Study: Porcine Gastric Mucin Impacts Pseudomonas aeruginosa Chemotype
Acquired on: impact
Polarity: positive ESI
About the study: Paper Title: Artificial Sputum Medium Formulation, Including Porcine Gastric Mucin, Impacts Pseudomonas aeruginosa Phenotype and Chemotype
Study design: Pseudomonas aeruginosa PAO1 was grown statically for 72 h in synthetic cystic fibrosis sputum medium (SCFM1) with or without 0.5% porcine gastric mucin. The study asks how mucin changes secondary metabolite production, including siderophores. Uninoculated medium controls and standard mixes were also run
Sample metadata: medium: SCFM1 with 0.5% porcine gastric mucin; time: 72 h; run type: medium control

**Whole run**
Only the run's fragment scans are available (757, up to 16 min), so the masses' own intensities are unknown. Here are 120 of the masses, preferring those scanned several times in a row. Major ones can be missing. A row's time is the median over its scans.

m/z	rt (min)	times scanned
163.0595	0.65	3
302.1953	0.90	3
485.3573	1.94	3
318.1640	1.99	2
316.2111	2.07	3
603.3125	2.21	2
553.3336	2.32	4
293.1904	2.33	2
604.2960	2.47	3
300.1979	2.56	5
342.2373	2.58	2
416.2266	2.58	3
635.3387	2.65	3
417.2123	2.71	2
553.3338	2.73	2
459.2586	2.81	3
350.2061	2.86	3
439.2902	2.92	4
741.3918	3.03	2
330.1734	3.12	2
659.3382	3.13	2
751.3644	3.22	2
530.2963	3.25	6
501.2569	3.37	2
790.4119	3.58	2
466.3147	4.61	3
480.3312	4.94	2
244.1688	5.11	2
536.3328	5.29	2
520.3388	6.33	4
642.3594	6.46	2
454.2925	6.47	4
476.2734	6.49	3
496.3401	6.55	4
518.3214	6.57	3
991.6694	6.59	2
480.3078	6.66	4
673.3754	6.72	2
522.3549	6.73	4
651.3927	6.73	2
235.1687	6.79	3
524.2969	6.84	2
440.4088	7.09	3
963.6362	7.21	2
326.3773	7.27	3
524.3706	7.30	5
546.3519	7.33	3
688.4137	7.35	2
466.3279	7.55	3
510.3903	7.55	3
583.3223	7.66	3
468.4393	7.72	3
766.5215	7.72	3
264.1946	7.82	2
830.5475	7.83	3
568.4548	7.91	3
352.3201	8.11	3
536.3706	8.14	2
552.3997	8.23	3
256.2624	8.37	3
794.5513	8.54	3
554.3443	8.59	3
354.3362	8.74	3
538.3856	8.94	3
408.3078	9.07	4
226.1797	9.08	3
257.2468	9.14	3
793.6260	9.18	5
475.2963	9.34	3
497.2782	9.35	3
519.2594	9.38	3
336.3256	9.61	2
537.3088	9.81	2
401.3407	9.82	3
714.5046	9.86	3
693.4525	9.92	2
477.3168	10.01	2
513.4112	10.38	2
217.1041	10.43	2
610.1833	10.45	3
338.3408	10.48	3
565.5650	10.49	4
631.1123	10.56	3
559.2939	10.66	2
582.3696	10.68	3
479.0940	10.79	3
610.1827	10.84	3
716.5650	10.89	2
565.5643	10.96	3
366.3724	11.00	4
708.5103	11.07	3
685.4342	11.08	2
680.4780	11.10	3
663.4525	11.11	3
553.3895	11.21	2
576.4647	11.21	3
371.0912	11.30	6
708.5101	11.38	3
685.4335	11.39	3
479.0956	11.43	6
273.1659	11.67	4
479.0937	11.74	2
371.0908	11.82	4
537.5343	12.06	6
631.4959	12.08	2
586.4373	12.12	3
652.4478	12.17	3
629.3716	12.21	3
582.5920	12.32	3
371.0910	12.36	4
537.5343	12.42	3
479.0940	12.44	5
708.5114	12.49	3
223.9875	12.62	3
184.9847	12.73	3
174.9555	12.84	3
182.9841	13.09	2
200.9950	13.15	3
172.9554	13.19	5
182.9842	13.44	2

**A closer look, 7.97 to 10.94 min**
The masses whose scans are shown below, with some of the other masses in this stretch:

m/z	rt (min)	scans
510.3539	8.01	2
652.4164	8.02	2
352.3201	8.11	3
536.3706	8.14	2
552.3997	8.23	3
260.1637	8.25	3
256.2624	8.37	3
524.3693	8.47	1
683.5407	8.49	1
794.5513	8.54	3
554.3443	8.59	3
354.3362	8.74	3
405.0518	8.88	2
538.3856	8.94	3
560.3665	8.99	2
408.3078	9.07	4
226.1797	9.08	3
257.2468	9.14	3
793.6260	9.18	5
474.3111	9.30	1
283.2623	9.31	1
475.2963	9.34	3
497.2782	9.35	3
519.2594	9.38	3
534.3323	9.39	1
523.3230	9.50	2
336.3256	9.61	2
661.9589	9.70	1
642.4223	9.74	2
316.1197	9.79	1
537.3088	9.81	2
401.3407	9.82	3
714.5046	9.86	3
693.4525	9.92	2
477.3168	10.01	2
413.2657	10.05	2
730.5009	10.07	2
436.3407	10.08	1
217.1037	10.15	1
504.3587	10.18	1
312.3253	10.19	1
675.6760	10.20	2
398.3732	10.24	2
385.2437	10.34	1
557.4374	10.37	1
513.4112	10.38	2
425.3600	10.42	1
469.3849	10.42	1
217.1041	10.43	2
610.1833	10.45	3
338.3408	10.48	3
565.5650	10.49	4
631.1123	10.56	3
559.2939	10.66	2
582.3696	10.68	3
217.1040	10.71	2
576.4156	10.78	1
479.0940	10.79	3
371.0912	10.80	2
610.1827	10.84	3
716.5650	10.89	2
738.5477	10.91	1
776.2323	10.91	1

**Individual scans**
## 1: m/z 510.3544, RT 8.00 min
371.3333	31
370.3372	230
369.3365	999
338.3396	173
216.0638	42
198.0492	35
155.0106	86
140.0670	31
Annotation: LPE 20:0, C25H52NO7P, [M+H]+; lysophosphatidylethanolamine by its class-specific fragments. Branching and the place of the chain on the backbone are not determined.
Peak assignments: m/z 155.0106 C3H8O5P+; m/z 338.3396 C22H44NO+ loss of C3H9O6P; m/z 369.3365 C23H45O3+ loss of C2H8NO4P

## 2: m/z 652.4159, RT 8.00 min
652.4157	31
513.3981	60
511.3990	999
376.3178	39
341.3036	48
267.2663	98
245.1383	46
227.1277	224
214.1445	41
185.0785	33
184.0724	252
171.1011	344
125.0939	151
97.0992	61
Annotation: The ion is C32H63NO10P+. Confidence 0.97. Class: Glycerophospholipids.
Peak assignments: m/z 171.1011 C9H15O3+; m/z 184.0724 C5H15NO4P+; m/z 227.1277 C12H19O4+; m/z 245.1383 C12H21O5+; m/z 267.2663 C18H35O+; m/z 341.3036 C21H41O3+; m/z 511.3990 C30H55O6+ loss of C2H8NO4P; m/z 652.4157 precursor

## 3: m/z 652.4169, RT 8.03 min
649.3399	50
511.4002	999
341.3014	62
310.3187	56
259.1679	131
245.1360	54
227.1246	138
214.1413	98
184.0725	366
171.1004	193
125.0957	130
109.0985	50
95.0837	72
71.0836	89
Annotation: Best ion formula, uncertain: C32H63NO10P+. Confidence 0.59.
Peak assignments: m/z 125.0957 C8H13O+; m/z 171.1004 C9H15O3+; m/z 184.0725 C5H15NO4P+; m/z 214.1413 C11H20NO3+; m/z 245.1360 C12H21O5+; m/z 259.1679 C17H23O2+; m/z 341.3014 C21H41O3+; m/z 511.4002 C30H55O6+ loss of C2H8NO4P

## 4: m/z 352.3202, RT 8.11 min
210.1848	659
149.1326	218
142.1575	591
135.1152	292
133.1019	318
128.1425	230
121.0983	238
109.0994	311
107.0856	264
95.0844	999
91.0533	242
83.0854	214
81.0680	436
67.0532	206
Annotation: Best ion formula, uncertain: C22H42NO2+. Confidence 0.80.
Peak assignments: m/z 67.0532 C5H7+; m/z 83.0854 C6H11+; m/z 91.0533 C7H7+; m/z 95.0844 C7H11+; m/z 107.0856 C8H11+; m/z 109.0994 C8H13+; m/z 128.1425 C8H18N+; m/z 135.1152 C10H15+; m/z 142.1575 C9H20N+; m/z 149.1326 C11H17+; m/z 210.1848 C13H24NO+ loss of C9H18O

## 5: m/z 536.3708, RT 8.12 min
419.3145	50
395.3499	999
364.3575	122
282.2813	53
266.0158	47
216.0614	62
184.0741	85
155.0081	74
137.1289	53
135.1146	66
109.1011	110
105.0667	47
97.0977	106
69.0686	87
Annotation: The ion is C27H55NO7P+. Confidence 0.99. Class: Glycerophospholipids.
Peak assignments: m/z 69.0686 C5H9+; m/z 109.1011 C8H13+; m/z 216.0614 C5H15NO6P+; m/z 364.3575 C24H46NO+ loss of C3H9O6P; m/z 395.3499 C25H47O3+ loss of C2H8NO4P; m/z 419.3145 C26H43O4+

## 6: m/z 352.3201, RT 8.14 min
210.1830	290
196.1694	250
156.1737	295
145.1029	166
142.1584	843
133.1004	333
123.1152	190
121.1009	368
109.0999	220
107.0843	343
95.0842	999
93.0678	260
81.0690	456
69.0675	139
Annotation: The ion is C22H42NO2+. Confidence 0.93.
Peak assignments: m/z 81.0690 C6H9+; m/z 95.0842 C7H11+; m/z 107.0843 C8H11+; m/z 109.0999 C8H13+; m/z 121.1009 C9H13+; m/z 123.1152 C9H15+; m/z 133.1004 C10H13+; m/z 142.1584 C9H20N+; m/z 156.1737 C10H22N+ loss of C12H20O2; m/z 196.1694 C12H22NO+ loss of C10H20O; m/z 210.1830 C13H24NO+ loss of C9H18O

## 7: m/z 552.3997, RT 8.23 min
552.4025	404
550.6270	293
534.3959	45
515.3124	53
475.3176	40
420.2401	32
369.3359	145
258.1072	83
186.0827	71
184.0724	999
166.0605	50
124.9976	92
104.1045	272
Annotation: A weak lead: LPC 20:0, C28H58NO7P, [M+H]+. Confidence 0.59.
Peak assignments: m/z 184.0724 C5H15NO4P+; m/z 258.1072 C8H21NO6P+; m/z 369.3359 C23H45O3+ loss of C5H14NO4P; m/z 552.4025 precursor

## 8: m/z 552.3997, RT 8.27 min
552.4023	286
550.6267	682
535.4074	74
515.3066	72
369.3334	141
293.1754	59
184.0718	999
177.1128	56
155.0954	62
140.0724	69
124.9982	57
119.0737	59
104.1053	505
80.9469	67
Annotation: Fragments are those of a lysophosphatidylcholine. Mass fits LPC 20:0, C28H58NO7P, as [M+H]+.
Peak assignments: m/z 104.1053 C5H14NO+; m/z 124.9982 C2H6O4P+; m/z 184.0718 C5H15NO4P+; m/z 369.3334 C23H45O3+ loss of C5H14NO4P; m/z 552.4023 precursor

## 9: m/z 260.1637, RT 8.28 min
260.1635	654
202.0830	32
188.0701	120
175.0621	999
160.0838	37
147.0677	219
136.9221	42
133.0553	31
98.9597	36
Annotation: [M+H]+ of C16H21NO2; best candidate, uncertain: 2-heptyl-3-hydroxy-4(1H)-Quinolone, CCCCCCCc1nc2ccccc2c(O)c1O. Confidence 0.63. Class: Quinolines and derivatives.
Ranked candidates for C16H21NO2 [M+H]+: 2-heptyl-3-hydroxy-4(1H)-Quinolone, CCCCCCCc1nc2ccccc2c(O)c1O 0.63; 2-heptan-2-yl-3-hydroxy-1H-quinolin-4-one, CCCCCC(C)c1[nH]c2ccccc2c(=O)c1O 0.05; other 0.32
Peak assignments: m/z 147.0677 C9H9NO+•; m/z 175.0621 C10H9NO2+•; m/z 188.0701 C11H10NO2+ loss of C5H12; m/z 260.1635 precursor

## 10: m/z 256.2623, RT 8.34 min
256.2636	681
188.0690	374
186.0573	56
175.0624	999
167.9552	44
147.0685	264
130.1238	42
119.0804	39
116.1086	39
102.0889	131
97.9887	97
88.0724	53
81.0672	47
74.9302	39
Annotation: The ion is C16H34NO+. A better scan would help confirm this. Much of the strong signal is not assigned to this ion.

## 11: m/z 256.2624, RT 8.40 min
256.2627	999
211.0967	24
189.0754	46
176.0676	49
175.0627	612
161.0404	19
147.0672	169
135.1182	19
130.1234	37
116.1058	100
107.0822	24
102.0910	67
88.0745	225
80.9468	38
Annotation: The ion is C16H34NO+.

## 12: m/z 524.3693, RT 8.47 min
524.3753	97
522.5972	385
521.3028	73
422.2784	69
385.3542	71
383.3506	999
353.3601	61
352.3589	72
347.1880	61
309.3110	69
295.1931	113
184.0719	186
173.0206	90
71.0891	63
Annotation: The ion is C26H55NO7P+. Confidence 0.96. Class: Glycerophospholipids.
Peak assignments: m/z 173.0206 C3H10O6P+; m/z 184.0719 C5H15NO4P+; m/z 383.3506 C24H47O3+ loss of C2H8NO4P; m/z 422.2784 C24H41NO3P+

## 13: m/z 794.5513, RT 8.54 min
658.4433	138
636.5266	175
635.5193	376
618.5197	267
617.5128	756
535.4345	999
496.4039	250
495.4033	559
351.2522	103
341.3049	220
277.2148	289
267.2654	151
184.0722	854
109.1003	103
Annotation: Neutral losses: C6H8O6 to 618.5197. Fragments with one fitting formula: 109.1003 C8H13+.

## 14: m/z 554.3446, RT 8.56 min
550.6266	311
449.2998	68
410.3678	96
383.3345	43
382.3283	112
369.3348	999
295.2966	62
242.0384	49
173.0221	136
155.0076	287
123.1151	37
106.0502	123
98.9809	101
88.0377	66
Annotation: Probably LPS 20:0, C26H52NO9P, as [M+H]+. Confidence 0.81.
Peak assignments: m/z 88.0377 C3H6NO2+; m/z 106.0502 C3H8NO3+; m/z 295.2966 C20H39O+; m/z 369.3348 C23H45O3+ loss of C3H8NO6P; m/z 382.3283 C23H44NO3+ loss of C3H9O6P; m/z 449.2998 C23H46O6P+ loss of C3H7NO3

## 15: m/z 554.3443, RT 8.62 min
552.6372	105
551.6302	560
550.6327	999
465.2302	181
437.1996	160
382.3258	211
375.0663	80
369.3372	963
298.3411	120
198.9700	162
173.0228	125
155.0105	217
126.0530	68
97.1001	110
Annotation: Best ion formula, uncertain: C26H53NO9P+. Much of the strong signal is not assigned to this ion.

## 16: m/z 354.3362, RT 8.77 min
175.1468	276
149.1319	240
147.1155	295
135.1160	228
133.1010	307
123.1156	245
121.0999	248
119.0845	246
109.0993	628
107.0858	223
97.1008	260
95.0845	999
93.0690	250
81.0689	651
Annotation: C22H44NO2+; most likely C22H43NO2 as [M+H]+. No structure assigned. Confidence 0.72.
Peak assignments: m/z 81.0689 C6H9+; m/z 93.0690 C7H9+; m/z 95.0845 C7H11+; m/z 97.1008 C7H13+; m/z 107.0858 C8H11+; m/z 119.0845 C9H11+; m/z 121.0999 C9H13+; m/z 123.1156 C9H15+; m/z 133.1010 C10H13+; m/z 135.1160 C10H15+; m/z 147.1155 C11H15+; m/z 149.1319 C11H17+; m/z 175.1468 C13H19+

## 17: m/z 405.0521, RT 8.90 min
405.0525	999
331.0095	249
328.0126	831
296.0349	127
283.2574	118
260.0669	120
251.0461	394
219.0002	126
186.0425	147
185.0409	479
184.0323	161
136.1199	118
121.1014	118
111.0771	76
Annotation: C24H18ClS2+; most likely C24H18ClS2 as [M]+. No structure assigned. A better scan would help confirm this. Confidence 0.83.
Ranked candidates for C24H18ClS2 [M]+: Clc1ccc(Sc2ccc([S+](c3ccccc3)c3ccccc3)cc2)cc1 (in silico) 0.15; (4-chlorophenyl)-phenyl-(4-phenylsulfanylphenyl)sulfanium, Clc1ccc([S+](c2ccccc2)c2ccc(Sc3ccccc3)cc2)cc1 0.06; other 0.79
Peak assignments: m/z 184.0323 C12H8S+•; m/z 185.0409 C12H9S+; m/z 219.0002 C12H8ClS+ loss of C12H10S; m/z 328.0126 C18H13ClS2+•; m/z 405.0525 precursor

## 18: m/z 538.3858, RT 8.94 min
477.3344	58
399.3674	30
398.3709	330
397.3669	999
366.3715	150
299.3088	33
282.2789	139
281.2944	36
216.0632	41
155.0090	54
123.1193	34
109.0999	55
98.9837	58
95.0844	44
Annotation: [M+H]+ of LPE 22:0, C27H56NO7P (rule-based lipid annotation). Branching and the place of the chain on the backbone are not determined.
Peak assignments: m/z 95.0844 C7H11+; m/z 98.9837 H4O4P+; m/z 109.0999 C8H13+; m/z 155.0090 C3H8O5P+; m/z 282.2789 C18H36NO+; m/z 366.3715 C24H48NO+ loss of C3H9O6P; m/z 397.3669 C25H49O3+ loss of C2H8NO4P; m/z 477.3344 C25H50O6P+ loss of C2H7NO

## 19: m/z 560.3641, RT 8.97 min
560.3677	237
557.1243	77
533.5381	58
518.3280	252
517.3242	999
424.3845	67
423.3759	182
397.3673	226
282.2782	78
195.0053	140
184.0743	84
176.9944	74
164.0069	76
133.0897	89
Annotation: Comes out with scan 18, and the two masses fit one molecule, C27H56NO7P, as [M+H]+ there and [M+Na]+ here. A weak lead: LPE 22:0, C27H56NO7P, [M+Na]+. Confidence 0.53.
Peak assignments: m/z 164.0069 C2H8NNaO4P+; m/z 282.2782 C18H36NO+; m/z 397.3673 C25H49O3+ loss of C2H7NNaO4P; m/z 423.3759 C25H52NaO3+ loss of C2H4NO4P; m/z 517.3242 C25H51NaO7P+ loss of C2H5N; m/z 560.3677 precursor

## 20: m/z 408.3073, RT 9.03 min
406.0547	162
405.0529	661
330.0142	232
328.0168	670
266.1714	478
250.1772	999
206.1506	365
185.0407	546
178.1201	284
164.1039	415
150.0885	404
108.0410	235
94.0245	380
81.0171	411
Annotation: C22H43NNaO4+; most likely C22H43NO4 as [M+Na]+. No structure assigned. Confidence 0.75.
Peak assignments: m/z 108.0410 C4H7NNaO+; m/z 150.0885 C7H13NNaO+; m/z 164.1039 C8H15NNaO+; m/z 178.1201 C9H17NNaO+; m/z 206.1506 C11H21NNaO+; m/z 250.1772 C13H25NNaO2+ loss of C9H18O2; m/z 266.1714 C13H25NNaO3+ loss of C9H18O

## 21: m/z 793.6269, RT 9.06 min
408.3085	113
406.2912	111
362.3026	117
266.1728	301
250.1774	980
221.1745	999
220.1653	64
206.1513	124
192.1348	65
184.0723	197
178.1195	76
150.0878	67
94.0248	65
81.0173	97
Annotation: Best ion formula, uncertain: C44H86N2NaO8+. This ion alone may not settle the call. Confidence 0.72.
Peak assignments: m/z 94.0248 C3H5NNaO+; m/z 150.0878 C7H13NNaO+; m/z 178.1195 C9H17NNaO+; m/z 192.1348 C10H19NNaO+; m/z 220.1653 C12H23NNaO+; m/z 221.1745 C11H25O4+

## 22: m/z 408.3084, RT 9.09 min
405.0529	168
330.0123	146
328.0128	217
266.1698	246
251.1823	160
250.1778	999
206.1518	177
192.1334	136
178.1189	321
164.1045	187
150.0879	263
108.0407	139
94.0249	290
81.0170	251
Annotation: C22H43NNaO4+; most likely C22H43NO4 as [M+Na]+. No structure assigned. A better scan would help confirm this. Confidence 0.71.
Peak assignments: m/z 94.0249 C3H5NNaO+; m/z 108.0407 C4H7NNaO+; m/z 150.0879 C7H13NNaO+; m/z 164.1045 C8H15NNaO+; m/z 178.1189 C9H17NNaO+; m/z 250.1778 C13H25NNaO2+ loss of C9H18O2; m/z 266.1698 C13H25NNaO3+ loss of C9H18O

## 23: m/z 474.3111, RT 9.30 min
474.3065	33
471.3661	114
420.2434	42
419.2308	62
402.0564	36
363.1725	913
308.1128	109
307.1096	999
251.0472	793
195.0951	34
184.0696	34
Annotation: Best ion formula, uncertain: C28H45NO3P+. A better scan would help confirm this. Much of the strong signal is not assigned to this ion.

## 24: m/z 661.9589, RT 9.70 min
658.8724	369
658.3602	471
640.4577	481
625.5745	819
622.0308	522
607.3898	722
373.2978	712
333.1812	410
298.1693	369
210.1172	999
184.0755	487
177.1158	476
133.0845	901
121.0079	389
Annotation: No confident match or formula.

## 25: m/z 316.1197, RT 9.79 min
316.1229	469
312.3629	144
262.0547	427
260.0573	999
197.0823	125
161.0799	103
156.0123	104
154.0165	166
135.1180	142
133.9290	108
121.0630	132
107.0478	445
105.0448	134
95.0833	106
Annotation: [M+H]+ of C17H18ClN3O; best candidate, uncertain: Bumetrizole, Cc1cc(-n2nc3ccc(Cl)cc3n2)c(O)c(C(C)(C)C)c1. Confidence 0.58. Class: Azoles.
Ranked candidates for C17H18ClN3O [M+H]+: Bumetrizole, Cc1cc(-n2nc3ccc(Cl)cc3n2)c(O)c(C(C)(C)C)c1 0.58; other 0.42
Peak assignments: m/z 107.0478 C7H7O+; m/z 154.0165 C6H5ClN3+ loss of C11H14O; m/z 197.0823 C10H14ClN2+ loss of C7H5NO; m/z 260.0573 C13H11ClN3O+ loss of C4H8; m/z 316.1229 precursor

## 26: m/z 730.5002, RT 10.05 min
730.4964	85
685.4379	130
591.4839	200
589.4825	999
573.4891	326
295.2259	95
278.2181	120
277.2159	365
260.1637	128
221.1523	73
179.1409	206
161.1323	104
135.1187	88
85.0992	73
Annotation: C39H73NO9P+; most likely C39H72NO9P as [M+H]+. No structure assigned. Confidence 0.87. Class: Glycerophospholipids.
Peak assignments: m/z 161.1323 C12H17+; m/z 179.1409 C12H19O+; m/z 221.1523 C14H21O2+; m/z 260.1637 C16H22NO2+; m/z 277.2159 C18H29O2+; m/z 295.2259 C18H31O3+; m/z 589.4825 C37H65O5+ loss of C2H8NO4P; m/z 685.4379 C37H66O9P+ loss of C2H7N; m/z 730.4964 precursor

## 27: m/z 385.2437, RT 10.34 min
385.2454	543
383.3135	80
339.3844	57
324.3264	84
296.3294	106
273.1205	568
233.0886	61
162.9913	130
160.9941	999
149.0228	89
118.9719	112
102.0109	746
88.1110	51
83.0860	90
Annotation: C19H37N4S2+; most likely C19H36N4S2 as [M+H]+. No structure assigned. Confidence 0.77.
Ranked candidates for C19H36N4S2 [M+H]+: 4,6-bis(octylsulfanyl)-1,3,5-triazin-2-amine, CCCCCCCCSc1nc(N)nc(SCCCCCCCC)n1 0.23; 6-(dioctylamino)-1H-1,3,5-triazine-2,4-dithione, CCCCCCCCN(CCCCCCCC)c1nc(=S)[nH]c(=S)[nH]1 0.09; CCCCC(CC)CSc1nc(N)nc(SCC(CC)CCCC)n1 (in silico) 0.07; 6-[bis(2-ethylhexyl)amino]-1H-1,3,5-triazine-2,4-dithione, CCCCC(CC)CN(CC(CC)CCCC)c1nc(=S)[nH]c(=S)[nH]1 0.03; other 0.58
Peak assignments: m/z 83.0860 C6H11+; m/z 88.1110 C5H14N+; m/z 118.9719 C2H3N2S2+; m/z 233.0886 C8H17N4S2+ loss of C11H20; m/z 273.1205 C11H21N4S2+ loss of C8H16; m/z 385.2454 precursor

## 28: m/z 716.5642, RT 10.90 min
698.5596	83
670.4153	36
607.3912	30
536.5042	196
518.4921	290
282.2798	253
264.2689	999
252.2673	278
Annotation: [M+H]+ of C40H77NO9. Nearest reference: HexCer 34:1;O3; the fit is partial. (hexosylceramide).
Peak assignments: m/z 252.2673 C17H34N+; m/z 264.2689 C18H34N+; m/z 282.2798 C18H36NO+; m/z 518.4921 C34H64NO2+ loss of C6H14O7; m/z 536.5042 C34H66NO3+ loss of C6H12O6

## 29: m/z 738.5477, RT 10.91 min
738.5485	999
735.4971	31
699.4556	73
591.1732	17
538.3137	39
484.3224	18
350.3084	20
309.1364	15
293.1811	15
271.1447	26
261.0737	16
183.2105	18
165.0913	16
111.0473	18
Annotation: Appears at about the same time as scan 28, and together they fit one molecule, C40H77NO9, as [M+H]+ there and [M+Na]+ here. That would make the ion C40H77NNaO9+.

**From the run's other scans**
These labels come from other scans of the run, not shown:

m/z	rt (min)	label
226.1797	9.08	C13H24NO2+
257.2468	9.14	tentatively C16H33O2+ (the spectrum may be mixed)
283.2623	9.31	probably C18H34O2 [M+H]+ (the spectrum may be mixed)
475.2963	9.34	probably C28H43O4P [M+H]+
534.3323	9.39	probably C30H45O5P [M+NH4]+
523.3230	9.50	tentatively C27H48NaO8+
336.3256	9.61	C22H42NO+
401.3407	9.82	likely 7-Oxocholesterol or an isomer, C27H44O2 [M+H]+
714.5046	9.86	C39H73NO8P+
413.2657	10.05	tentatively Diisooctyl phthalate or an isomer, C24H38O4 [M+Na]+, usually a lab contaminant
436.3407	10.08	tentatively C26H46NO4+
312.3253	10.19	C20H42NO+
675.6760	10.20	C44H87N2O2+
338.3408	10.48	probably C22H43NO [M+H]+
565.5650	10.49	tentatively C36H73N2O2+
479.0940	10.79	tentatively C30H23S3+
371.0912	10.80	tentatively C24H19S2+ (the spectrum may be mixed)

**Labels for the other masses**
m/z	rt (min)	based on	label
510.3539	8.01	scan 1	LPE 20:0, C25H52NO7P [M+H]+
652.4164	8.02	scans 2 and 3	C32H63NO10P+
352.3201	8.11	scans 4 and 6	tentatively C22H42NO2+
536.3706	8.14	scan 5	C27H55NO7P+
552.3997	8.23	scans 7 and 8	LPC 20:0, C28H58NO7P [M+H]+
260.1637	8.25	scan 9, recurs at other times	tentatively 2-heptyl-3-hydroxy-4(1H)-Quinolone, C16H21NO2 [M+H]+ (perhaps background, or a peak's tail)
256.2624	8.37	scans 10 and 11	probably C16H34NO+ (the spectrum may be mixed)
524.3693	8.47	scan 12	C26H55NO7P+
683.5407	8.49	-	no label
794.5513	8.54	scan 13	no label
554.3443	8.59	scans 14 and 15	likely LPS 20:0, C26H52NO9P [M+H]+
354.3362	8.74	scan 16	probably C22H43NO2 [M+H]+
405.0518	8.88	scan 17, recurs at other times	probably C24H18ClS2 [M]+ (perhaps background, or a peak's tail)
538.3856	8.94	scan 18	LPE 22:0, C27H56NO7P [M+H]+
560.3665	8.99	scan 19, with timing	probably [M+Na]+ of the molecule that gives 538.3856 (LPE 22:0)
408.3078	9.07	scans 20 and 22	probably C22H43NO4 [M+Na]+
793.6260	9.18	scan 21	tentatively C44H86N2NaO8+
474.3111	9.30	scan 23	tentatively C28H45NO3P+ (the spectrum may be mixed)
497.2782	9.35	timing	probably [M+Na]+ of the molecule that gives 475.2963 (C28H43O4P)
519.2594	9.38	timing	probably [M+2Na-H]+ of the molecule that gives 475.2963 (C28H43O4P)
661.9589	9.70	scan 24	no label
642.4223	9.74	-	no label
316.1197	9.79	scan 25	tentatively Bumetrizole, C17H18ClN3O [M+H]+, usually a lab contaminant
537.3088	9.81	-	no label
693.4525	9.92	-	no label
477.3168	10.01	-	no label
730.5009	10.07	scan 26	probably C39H72NO9P [M+H]+
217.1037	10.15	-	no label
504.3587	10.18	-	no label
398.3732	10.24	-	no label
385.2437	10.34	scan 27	probably C19H36N4S2 [M+H]+
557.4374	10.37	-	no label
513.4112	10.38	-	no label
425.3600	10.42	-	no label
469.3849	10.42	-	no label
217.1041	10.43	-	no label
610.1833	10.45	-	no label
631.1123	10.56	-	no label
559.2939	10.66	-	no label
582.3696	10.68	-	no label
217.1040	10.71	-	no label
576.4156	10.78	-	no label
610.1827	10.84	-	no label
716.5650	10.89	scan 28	tentatively HexCer 34:1;O3 or an isomer, C40H77NO9 [M+H]+
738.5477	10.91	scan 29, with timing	probably [M+Na]+ of the molecule that gives 716.5650 (tentatively HexCer 34:1;O3 or an isomer)
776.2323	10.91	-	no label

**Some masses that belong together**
- At 8.94 min, 2 masses probably come from one molecule, LPE 22:0 (C27H56NO7P): 538.3856 [M+H]+ and 560.3665 [M+Na]+.
- At 9.34 min, 3 masses probably come from one molecule, C28H43O4P: 475.2963 [M+H]+, 497.2782 [M+Na]+ and 519.2594 [M+2Na-H]+.
- At 10.89 min, 2 masses probably come from one molecule, tentatively HexCer 34:1;O3 or an isomer (C40H77NO9): 716.5650 [M+H]+ and 738.5477 [M+Na]+.